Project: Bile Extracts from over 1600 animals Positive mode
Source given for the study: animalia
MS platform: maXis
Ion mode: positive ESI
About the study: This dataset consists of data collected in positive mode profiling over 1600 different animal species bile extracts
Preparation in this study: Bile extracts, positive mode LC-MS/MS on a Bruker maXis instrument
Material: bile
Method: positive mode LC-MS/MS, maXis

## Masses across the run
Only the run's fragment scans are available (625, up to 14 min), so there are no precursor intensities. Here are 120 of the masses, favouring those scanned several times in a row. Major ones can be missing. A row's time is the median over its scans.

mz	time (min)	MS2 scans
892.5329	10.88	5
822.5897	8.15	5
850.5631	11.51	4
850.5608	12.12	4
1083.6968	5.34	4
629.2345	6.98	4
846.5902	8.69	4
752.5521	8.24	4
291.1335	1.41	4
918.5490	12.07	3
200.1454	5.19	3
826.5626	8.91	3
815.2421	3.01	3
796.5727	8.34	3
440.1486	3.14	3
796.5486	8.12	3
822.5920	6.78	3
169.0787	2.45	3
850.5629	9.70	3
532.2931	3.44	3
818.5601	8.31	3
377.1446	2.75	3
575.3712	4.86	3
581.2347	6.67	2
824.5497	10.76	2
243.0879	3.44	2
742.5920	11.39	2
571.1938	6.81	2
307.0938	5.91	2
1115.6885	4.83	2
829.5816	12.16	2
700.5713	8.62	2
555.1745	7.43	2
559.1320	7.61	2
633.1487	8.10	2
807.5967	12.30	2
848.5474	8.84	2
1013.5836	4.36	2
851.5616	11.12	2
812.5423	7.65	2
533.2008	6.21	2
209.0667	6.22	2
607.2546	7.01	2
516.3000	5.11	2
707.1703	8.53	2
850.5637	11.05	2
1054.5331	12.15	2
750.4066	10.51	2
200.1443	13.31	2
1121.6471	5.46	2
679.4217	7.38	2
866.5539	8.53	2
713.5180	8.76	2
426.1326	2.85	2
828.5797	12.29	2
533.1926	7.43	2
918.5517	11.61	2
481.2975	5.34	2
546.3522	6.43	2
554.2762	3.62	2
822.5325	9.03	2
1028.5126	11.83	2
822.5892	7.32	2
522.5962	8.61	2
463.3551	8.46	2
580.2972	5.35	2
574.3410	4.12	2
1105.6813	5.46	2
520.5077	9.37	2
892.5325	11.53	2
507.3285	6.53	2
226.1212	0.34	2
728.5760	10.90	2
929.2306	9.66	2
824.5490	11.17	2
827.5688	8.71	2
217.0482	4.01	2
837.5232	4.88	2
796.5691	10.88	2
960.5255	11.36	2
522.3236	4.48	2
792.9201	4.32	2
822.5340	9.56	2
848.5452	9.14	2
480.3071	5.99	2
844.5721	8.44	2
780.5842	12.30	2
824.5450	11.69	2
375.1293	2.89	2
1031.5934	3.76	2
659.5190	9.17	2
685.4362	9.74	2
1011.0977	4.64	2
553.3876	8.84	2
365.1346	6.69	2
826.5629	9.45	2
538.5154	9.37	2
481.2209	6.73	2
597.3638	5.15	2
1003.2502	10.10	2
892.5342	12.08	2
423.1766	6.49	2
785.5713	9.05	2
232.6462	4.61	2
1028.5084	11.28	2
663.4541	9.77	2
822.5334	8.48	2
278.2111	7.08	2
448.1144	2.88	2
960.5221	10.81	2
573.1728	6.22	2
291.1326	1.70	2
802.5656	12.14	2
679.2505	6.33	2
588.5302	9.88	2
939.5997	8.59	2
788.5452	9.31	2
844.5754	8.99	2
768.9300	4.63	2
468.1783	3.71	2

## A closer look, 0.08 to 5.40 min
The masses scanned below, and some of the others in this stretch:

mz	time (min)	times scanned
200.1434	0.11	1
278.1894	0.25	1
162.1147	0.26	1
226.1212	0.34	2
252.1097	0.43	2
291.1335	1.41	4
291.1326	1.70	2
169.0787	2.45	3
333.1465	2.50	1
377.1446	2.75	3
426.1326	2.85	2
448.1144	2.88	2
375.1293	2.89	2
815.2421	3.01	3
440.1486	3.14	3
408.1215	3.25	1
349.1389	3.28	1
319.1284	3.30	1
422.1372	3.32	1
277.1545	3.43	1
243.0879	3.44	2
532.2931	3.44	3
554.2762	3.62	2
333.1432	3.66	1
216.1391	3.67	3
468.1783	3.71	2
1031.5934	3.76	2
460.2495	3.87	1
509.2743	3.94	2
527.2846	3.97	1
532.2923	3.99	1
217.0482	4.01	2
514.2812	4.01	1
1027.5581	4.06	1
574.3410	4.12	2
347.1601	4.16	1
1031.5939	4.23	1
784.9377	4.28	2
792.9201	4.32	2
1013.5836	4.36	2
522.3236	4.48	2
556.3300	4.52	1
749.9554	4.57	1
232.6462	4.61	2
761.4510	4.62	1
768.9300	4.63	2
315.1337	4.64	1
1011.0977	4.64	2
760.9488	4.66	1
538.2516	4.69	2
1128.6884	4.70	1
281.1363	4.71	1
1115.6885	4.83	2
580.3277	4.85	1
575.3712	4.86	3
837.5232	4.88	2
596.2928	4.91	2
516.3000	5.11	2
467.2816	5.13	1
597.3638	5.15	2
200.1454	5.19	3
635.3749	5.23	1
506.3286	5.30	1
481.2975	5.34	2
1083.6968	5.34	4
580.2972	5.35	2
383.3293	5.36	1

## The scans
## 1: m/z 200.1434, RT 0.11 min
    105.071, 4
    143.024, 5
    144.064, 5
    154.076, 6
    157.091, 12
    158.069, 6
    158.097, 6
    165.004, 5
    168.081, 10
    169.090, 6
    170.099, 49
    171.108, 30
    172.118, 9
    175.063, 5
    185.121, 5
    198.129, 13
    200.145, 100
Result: Ion formula probably C14H18N+. This spectrum alone may not be enough to confirm it.

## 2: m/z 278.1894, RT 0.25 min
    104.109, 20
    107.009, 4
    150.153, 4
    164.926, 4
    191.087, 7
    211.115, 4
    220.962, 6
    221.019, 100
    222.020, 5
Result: Ion formula probably C20H24N+. This scan alone may not settle the call. Some main peaks are unassigned, so the spectrum may be mixed.

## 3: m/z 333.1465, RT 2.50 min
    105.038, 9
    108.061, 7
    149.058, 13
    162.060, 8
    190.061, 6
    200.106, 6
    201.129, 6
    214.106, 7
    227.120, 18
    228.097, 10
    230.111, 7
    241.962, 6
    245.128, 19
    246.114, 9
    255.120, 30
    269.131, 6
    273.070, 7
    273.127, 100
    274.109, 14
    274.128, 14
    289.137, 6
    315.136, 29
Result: Mass differences fit H2O to 315.136, C2H4O2 to 273.127. Tentative formulas, best first: C14H25N2O5S+, score 0.30. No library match.

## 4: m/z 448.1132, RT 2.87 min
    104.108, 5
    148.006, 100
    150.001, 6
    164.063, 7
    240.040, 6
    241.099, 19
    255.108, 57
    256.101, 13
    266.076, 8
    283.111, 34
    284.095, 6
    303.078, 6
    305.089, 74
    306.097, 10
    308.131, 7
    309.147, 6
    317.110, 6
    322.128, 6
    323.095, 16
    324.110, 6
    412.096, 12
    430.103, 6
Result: Mass differences fit 2 H2O to 412.096. Low-mass fragments fit 104.108 C5H14NO+. Formula: undetermined. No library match.

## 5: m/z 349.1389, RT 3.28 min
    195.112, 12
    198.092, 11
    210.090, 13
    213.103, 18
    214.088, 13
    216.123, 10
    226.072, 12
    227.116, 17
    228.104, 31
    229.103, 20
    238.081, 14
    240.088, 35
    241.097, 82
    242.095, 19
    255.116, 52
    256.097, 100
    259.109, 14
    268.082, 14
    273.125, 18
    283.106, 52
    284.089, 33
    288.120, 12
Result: Tentative formulas, best first: C17H21N2O6+, score 0.60. The first would be C17H20N2O6 as [M+H]+. Assuming C17H21N2O6+: peaks explained: 288.120 C16H18NO4+, 284.089 C16H14NO4+, 283.106 C16H15N2O3+, 273.125 C15H17N2O3+, 268.082 C12H14NO6+, 259.109 C14H15N2O3+, 256.097 C15H14NO3+, 255.116 C15H15N2O2+, 241.097 C14H13N2O2+, 240.088 C11H14NO5+, 228.104 C14H14NO2+, 227.116 C14H15N2O+, 226.072 C10H12NO5+, 214.088 C13H12NO2+, 213.103 C13H13N2O+, 210.090 C14H12NO+, 198.092 C13H12NO+, 195.112 C10H15N2O2+. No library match.

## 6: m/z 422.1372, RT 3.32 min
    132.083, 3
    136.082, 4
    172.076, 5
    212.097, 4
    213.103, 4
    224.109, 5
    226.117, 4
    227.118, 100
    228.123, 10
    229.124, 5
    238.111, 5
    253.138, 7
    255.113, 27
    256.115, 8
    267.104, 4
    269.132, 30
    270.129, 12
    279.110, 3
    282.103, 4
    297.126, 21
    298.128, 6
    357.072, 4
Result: Tentative formulas, best first: C19H24N3O6S+, score 0.19. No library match.

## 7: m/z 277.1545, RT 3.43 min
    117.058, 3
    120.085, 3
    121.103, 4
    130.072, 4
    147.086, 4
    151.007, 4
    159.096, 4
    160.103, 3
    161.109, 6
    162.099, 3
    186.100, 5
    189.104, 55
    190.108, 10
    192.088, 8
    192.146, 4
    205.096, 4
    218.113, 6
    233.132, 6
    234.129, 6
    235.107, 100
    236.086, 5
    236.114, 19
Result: Mass differences fit C3H6 to 235.107. Tentative formulas, best first: C15H21N2O3+, score 0.50. The first would be C15H20N2O3 as [M+H]+. Assuming C15H21N2O3+: assigned ions: 235.107 C12H15N2O3+, 189.104 C11H13N2O+, 121.103 C9H13+. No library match.

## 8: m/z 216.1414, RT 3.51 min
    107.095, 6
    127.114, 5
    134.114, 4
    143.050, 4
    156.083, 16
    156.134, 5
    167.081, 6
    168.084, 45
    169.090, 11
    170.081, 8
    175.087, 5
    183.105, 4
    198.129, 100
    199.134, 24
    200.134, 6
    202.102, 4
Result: Tentative formulas, best first: C11H22NOS+, score 0.42. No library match.

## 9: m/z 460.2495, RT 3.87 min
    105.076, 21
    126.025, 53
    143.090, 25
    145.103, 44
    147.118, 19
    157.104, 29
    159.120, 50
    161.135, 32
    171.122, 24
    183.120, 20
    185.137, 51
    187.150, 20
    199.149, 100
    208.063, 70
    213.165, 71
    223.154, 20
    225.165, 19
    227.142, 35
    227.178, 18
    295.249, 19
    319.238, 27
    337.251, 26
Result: Ion formula probably C26H38NO4S+. Possibly formed in the source.
Annotated peaks:
  337.251 = C24H33O+
  227.178 = C17H23+
  227.142 = C16H19O+
  208.063 = C7H14NO4S+
  199.149 = C15H19+
  185.137 = C11H21S+
  183.120 = C11H19S+
  171.122 = C10H19S+
  161.135 = C9H21S+
  159.120 = C9H19S+
  157.104 = C9H17S+
  143.090 = C8H15S+

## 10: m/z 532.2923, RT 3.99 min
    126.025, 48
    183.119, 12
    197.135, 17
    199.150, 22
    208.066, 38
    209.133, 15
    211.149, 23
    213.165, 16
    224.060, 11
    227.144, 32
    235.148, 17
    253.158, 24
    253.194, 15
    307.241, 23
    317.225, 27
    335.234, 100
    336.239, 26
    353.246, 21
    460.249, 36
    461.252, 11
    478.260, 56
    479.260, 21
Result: Likely formula C26H45NO8S ([M+H]+, ion C26H46NO8S+). Likely class: Steroids and steroid derivatives.
Ranked candidates for C26H45NO8S [M+H]+:
  CC(CCC(=O)NCCS(=O)(=O)O)C1CCC2(O)C3C(O)CC4CC(O)CC(O)C4(C)C3CCC12C (0.04)
  CC(CCC(=O)NCCS(=O)(=O)O)C1CCC2C3C(O)C(O)C4CC(O)CCC4(C)C3CC(O)C12C (in silico) (0.03)
  CC(CCC(=O)NCCS(=O)(=O)O)C1CCC2C3C(O)CC4CC(O)CC(O)C4(C)C3CC(O)C12C (in silico) (0.03)
  other (0.90)
Annotated peaks:
  478.260 = C26H40NO5S+
  460.249 = C26H38NO4S+
  353.246 = C24H33O2+
  335.234 = C24H31O+
  317.225 = C24H29+
  307.241 = C23H31+
  253.194 = C19H25+
  253.158 = C18H21O+
  235.148 = C18H19+
  224.060 = C7H14NO5S+
  208.066 = C7H14NO4S+
  197.135 = C12H21S+

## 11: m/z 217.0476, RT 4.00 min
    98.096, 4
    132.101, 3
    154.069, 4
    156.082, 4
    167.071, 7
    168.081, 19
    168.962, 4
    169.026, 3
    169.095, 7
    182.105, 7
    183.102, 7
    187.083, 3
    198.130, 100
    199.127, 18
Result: Ion formula C10H10NaO4+; adduct and structure open. Another ion of the same compound would help confirm this. Some main peaks are unassigned, so the spectrum may be mixed.

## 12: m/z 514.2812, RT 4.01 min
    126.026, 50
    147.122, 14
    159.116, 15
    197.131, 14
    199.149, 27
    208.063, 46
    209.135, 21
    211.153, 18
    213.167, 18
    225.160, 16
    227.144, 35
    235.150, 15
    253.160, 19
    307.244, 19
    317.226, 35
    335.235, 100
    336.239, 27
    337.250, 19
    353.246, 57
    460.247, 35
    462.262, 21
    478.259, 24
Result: Appears at about the same time as scan 10, and the two masses fit one molecule, C26H45NO8S, as [M+H]+ there and [M+H-H2O]+ here. So this ion is probably C26H44NO7S+.
Ranked candidates for C26H43NO7S [M+H]+:
  7-oxo-taurodeoxycholate, CC(CCC(=O)NCCS(=O)(=O)O)C1CCC2C3C(=O)CC4CC(O)CCC4(C)C3CC(O)C12C (0.49)
  CC(CCC(=O)NCCS(=O)(=O)O)C1CCC23C4C(CC(O)C12C)C1(C)CCC(O)CC1CC43O (0.03)
  other (0.48)
Annotated peaks:
  478.259 = C26H40NO5S+
  460.247 = C26H38NO4S+
  353.246 = C24H33O2+
  337.250 = C24H33O+
  335.235 = C24H31O+
  213.167 = C13H25S+
  211.153 = C13H23S+
  208.063 = C7H14NO4S+
  199.149 = C15H19+
  197.131 = C15H17+
  159.116 = C12H15+
  147.122 = C8H19S+

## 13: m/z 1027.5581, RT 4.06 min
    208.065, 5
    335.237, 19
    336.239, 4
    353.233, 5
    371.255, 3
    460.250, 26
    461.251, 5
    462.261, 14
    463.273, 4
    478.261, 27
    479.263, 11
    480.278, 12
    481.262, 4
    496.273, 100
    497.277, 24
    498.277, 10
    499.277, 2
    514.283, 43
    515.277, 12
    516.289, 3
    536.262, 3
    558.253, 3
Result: Ion formula C52H87N2O14S2+; adduct and structure open.
Annotated peaks:
  462.261 = C29H36NO4+
  208.065 = C7H14NO4S+

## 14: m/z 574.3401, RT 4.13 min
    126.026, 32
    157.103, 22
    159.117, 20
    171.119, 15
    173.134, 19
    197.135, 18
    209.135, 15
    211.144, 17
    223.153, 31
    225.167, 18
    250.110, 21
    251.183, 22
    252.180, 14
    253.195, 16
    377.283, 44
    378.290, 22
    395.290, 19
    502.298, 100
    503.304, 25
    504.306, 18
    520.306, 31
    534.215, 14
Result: Likely formula C29H51NO8S ([M+H]+, ion C29H52NO8S+).
Annotated peaks:
  520.306 = C29H46NO5S+
  502.298 = C29H44NO4S+
  377.283 = C27H37O+
  253.195 = C19H25+
  225.167 = C14H25S+
  197.135 = C12H21S+
  173.134 = C13H17+
  171.119 = C10H19S+
  159.117 = C12H15+
  157.103 = C12H13+

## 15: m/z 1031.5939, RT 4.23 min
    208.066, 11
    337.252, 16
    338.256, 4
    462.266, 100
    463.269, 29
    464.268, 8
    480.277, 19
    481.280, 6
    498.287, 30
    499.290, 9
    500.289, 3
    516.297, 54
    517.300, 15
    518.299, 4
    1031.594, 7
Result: Ion formula C52H91N2O14S2+; adduct and structure open.
Annotated peaks:
  1031.594 = C52H91N2O14S2+ precursor
  208.066 = C7H14NO4S+

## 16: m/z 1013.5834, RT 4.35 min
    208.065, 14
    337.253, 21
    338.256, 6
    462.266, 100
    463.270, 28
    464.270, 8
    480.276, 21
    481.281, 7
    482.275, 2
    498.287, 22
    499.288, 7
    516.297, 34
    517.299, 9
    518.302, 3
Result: Ion formula C52H89N2O13S2+; adduct and structure open. Another ion of the same compound would help confirm this.
Annotated peaks:
  208.065 = C7H14NO4S+

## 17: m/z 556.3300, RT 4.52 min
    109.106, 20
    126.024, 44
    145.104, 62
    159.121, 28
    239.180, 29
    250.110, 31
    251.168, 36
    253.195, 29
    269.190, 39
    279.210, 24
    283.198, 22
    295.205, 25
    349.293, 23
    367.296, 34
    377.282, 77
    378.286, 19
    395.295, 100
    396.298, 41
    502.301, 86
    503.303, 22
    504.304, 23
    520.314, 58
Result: Ion formula C29H50NO7S+; adduct and structure open.
Ranked candidates for C29H49NO7S [M+H]+:
  CC(CCCC(C)C1CCC2C3C(O)CC4CC(=O)CCC4(C)C3CC(O)C12C)C(=O)NCCS(=O)(=O)O (in silico) (0.10)
  other (0.90)
Annotated peaks:
  520.314 = C29H46NO5S+
  502.301 = C29H44NO4S+
  377.282 = C27H37O+
  367.296 = C26H39O+
  295.205 = C21H27O+
  279.210 = C21H27+
  269.190 = C19H25O+
  253.195 = C19H25+
  251.168 = C12H27O3S+
  159.121 = C9H19S+
  145.104 = C8H17S+

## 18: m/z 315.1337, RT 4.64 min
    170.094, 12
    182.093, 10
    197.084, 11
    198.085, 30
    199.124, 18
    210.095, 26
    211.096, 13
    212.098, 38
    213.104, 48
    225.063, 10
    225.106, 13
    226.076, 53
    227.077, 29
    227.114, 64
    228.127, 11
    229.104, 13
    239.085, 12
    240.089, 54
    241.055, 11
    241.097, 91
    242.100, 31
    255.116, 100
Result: Likely formula C17H18N2O4 ([M+H]+, ion C17H19N2O4+).
Annotated peaks:
  255.116 = C15H15N2O2+
  241.097 = C14H13N2O2+
  213.104 = C13H13N2O+
  199.124 = C13H15N2+

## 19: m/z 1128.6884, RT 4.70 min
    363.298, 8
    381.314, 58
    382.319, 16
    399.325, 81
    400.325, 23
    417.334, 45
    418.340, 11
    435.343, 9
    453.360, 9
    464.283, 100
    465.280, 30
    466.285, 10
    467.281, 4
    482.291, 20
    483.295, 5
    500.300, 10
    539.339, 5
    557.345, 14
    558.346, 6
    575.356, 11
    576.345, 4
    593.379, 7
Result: Ion formula C58H102N3O14S2+; adduct and structure open. Another ion of the same compound would help confirm this.

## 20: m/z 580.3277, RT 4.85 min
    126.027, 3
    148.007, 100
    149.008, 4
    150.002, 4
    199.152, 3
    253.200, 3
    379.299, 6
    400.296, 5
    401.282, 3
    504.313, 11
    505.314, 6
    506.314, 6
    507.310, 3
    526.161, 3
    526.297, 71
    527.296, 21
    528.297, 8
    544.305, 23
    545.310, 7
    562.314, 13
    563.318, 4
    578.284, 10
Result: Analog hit: (((3a,7a,14a)-3,7,14-trihydroxy-24-oxocholan-24-yl)amino)ethanesulfonic acid | CC(CCC(=O)NCCS(=O)(=O)O)C1CCC2(O)C3C(O)CC4CC(O)CCC4(C)C3CCC12C | [M+Na]+ | delta +42.0470 | +C3H6. That gives C29H51NO7S ([M+Na]+). The scaffold is a hypothesis.
Annotated peaks:
  562.314 = C29H49NNaO6S+
  527.296 = C26H48NaO7S+
  199.152 = C12H23S+
  148.007 = C4H6NO3S+

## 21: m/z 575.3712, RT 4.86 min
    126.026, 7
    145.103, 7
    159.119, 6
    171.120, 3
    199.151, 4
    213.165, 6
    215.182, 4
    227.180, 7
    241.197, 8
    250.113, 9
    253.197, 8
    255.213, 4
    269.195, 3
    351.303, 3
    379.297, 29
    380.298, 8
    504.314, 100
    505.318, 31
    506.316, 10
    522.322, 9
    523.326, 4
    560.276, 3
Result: Appears at about the same time as scan 20, and together they fit one molecule, C29H51NO7S, as [M+Na]+ there and [M+NH4]+ here. That would make the ion C29H55N2O7S+.
Ranked candidates for C29H51NO7S [M+NH4]+:
  CC(CCCC(C)C1CCC2C3C(O)CC4CC(O)CCC4(C)C3CC(O)C12C)C(=O)NCCS(=O)(=O)O (0.47)
  other (0.53)
Annotated peaks:
  522.322 = C29H48NO5S+
  504.314 = C29H46NO4S+
  250.113 = C10H20NO4S+
  199.151 = C12H23S+
  159.119 = C9H19S+

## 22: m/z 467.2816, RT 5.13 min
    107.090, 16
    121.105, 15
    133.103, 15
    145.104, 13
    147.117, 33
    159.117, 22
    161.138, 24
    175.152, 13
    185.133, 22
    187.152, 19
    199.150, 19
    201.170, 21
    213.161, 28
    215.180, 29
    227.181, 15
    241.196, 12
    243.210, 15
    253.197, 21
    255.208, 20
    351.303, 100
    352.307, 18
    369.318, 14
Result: Level 3: related to the [M+H-2H2O]+ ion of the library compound, CC(CCC(CCO)OS(=O)(=O)O)C1CCC2C3C(O)CC4CC(O)CCC4(C)C3CC(O)C12C, with -O (-15.9949 Da). Ion formula C26H43O5S+. The link is tentative.
Annotated peaks:
  369.318 = C26H41O+
  255.208 = C19H27+
  243.210 = C18H27+
  215.180 = C16H23+
  187.152 = C11H23S+
  185.133 = C14H17+
  175.152 = C10H23S+
  159.117 = C12H15+
  147.117 = C11H15+
  145.104 = C8H17S+

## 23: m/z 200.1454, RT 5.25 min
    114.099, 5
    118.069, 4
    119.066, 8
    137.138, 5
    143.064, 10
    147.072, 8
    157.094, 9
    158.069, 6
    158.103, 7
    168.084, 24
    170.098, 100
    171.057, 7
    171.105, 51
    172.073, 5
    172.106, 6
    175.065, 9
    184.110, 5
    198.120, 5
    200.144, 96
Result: Likely formula C14H17N ([M+H]+, ion C14H18N+). This scan alone may not settle the call.
Annotated peaks:
  200.144 = C14H18N+ precursor
  170.098 = C12H12N+

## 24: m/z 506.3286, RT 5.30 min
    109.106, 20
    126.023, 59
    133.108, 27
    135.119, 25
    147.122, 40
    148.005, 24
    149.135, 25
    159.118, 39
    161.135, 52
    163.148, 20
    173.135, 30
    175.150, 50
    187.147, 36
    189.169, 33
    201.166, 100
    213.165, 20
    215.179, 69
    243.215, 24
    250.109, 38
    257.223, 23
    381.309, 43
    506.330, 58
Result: Ion formula C29H48NO4S+; adduct and structure open.
Annotated peaks:
  506.330 = C29H48NO4S+ precursor
  243.215 = C15H31S+
  215.179 = C16H23+
  189.169 = C11H25S+
  187.147 = C14H19+
  163.148 = C12H19+
  161.135 = C9H21S+
  159.118 = C12H15+
  147.122 = C8H19S+
  126.023 = C2H8NO3S+

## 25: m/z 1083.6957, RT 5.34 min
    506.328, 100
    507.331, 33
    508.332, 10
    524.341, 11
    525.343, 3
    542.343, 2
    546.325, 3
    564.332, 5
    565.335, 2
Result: Ion formula C58H103N2O12S2+; adduct and structure open.

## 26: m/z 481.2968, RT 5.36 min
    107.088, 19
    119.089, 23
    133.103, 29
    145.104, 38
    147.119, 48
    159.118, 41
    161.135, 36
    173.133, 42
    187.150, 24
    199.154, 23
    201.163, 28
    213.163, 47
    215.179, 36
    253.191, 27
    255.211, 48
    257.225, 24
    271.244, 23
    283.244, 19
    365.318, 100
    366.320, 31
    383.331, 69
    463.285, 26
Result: Level 3: related to the [M+H-2H2O]+ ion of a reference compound, CC(CCCC(C)(O)COS(=O)(=O)O)C1CCC2C3C(O)CC4CC(O)CCC4(C)C3CC(O)C12C, with -O (-15.9949 Da). That gives C27H45O5S+. The link is tentative.
Annotated peaks:
  463.285 = C27H43O4S+
  383.331 = C27H43O+
  257.225 = C19H29+
  215.179 = C16H23+
  213.163 = C16H21+
  201.163 = C15H21+
  173.133 = C13H17+
  161.135 = C9H21S+
  159.118 = C12H15+
  147.119 = C8H19S+
  145.104 = C8H17S+
  133.103 = C7H17S+
  119.089 = C6H15S+

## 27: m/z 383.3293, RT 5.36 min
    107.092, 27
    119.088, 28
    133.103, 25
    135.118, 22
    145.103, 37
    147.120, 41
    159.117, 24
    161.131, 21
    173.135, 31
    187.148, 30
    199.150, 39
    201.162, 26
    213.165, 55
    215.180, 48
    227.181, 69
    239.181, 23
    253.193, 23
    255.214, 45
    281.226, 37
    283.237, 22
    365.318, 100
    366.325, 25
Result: Ion formula C27H43O+; adduct and structure open. Likely class: Steroids and steroid derivatives. Possibly formed in the source.
Annotated peaks:
  365.318 = C27H41+
  281.226 = C21H29+
  255.214 = C19H27+
  253.193 = C19H25+
  239.181 = C18H23+
  227.181 = C17H23+
  215.180 = C16H23+
  213.165 = C16H21+
  201.162 = C15H21+
  199.150 = C15H19+
  187.148 = C14H19+
  161.131 = C12H17+
  159.117 = C12H15+
  135.118 = C10H15+

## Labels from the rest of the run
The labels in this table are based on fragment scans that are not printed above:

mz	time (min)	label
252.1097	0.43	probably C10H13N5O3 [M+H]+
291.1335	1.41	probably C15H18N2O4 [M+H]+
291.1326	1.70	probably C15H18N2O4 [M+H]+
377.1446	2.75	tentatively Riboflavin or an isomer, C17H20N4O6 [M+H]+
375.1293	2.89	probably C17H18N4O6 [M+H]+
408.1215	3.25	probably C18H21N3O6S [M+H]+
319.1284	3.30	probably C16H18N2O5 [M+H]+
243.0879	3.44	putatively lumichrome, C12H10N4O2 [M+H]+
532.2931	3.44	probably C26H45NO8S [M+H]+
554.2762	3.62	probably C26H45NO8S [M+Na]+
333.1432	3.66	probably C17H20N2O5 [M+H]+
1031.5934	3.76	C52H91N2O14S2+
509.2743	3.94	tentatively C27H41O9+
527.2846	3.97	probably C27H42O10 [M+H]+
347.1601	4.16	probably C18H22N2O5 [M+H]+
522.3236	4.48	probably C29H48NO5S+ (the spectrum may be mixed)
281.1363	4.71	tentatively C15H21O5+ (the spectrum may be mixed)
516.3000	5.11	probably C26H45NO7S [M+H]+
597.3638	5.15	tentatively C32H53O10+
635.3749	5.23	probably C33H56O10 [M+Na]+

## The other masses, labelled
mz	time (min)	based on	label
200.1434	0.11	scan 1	tentatively C14H18N+
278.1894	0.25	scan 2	tentatively C20H24N+ (the spectrum may be mixed)
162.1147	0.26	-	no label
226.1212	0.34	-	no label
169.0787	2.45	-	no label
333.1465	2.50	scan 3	no label
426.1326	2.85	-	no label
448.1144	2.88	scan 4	no label
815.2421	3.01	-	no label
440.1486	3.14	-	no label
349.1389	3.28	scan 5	no label
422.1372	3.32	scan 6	no label
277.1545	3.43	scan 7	no label
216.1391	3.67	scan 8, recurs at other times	no label (perhaps background, or a peak's tail)
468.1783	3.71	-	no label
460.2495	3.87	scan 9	tentatively C26H38NO4S+
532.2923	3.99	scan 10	probably C26H45NO8S [M+H]+
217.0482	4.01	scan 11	probably C10H10NaO4+ (the spectrum may be mixed)
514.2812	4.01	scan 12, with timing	probably [M+H-H2O]+ of the molecule that gives 532.2923 (C26H45NO8S)
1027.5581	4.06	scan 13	C52H87N2O14S2+
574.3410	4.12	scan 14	probably C29H51NO8S [M+H]+
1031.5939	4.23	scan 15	C52H91N2O14S2+
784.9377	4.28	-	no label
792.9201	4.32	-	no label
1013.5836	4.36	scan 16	probably C52H89N2O13S2+
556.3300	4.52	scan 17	C29H50NO7S+
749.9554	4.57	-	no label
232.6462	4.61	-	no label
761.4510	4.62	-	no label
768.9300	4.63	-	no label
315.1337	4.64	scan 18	probably C17H18N2O4 [M+H]+
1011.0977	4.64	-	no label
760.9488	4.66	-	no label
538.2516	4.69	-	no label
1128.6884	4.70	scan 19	probably C58H102N3O14S2+
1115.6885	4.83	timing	probably [2M+H]+ of the molecule that gives 575.3712 (C29H51NO7S)
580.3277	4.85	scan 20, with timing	probably [M+Na]+ of the molecule that gives 575.3712 (C29H51NO7S)
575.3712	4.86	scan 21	probably C29H51NO7S [M+NH4]+
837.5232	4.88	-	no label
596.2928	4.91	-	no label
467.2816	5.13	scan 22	C26H43O5S+
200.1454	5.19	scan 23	probably C14H17N [M+H]+
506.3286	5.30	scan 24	C29H48NO4S+
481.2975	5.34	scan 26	C27H45O5S+
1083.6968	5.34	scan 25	C58H103N2O12S2+
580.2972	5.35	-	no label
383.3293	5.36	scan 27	C27H43O+

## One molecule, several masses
- At 3.99 min, 2 masses probably come from one molecule, C26H45NO8S: 532.2923 [M+H]+ and 514.2812 [M+H-H2O]+.
- At 4.86 min, 3 masses probably come from one molecule, C29H51NO7S: 575.3712 [M+NH4]+, 580.3277 [M+Na]+ and 1115.6885 [2M+H]+.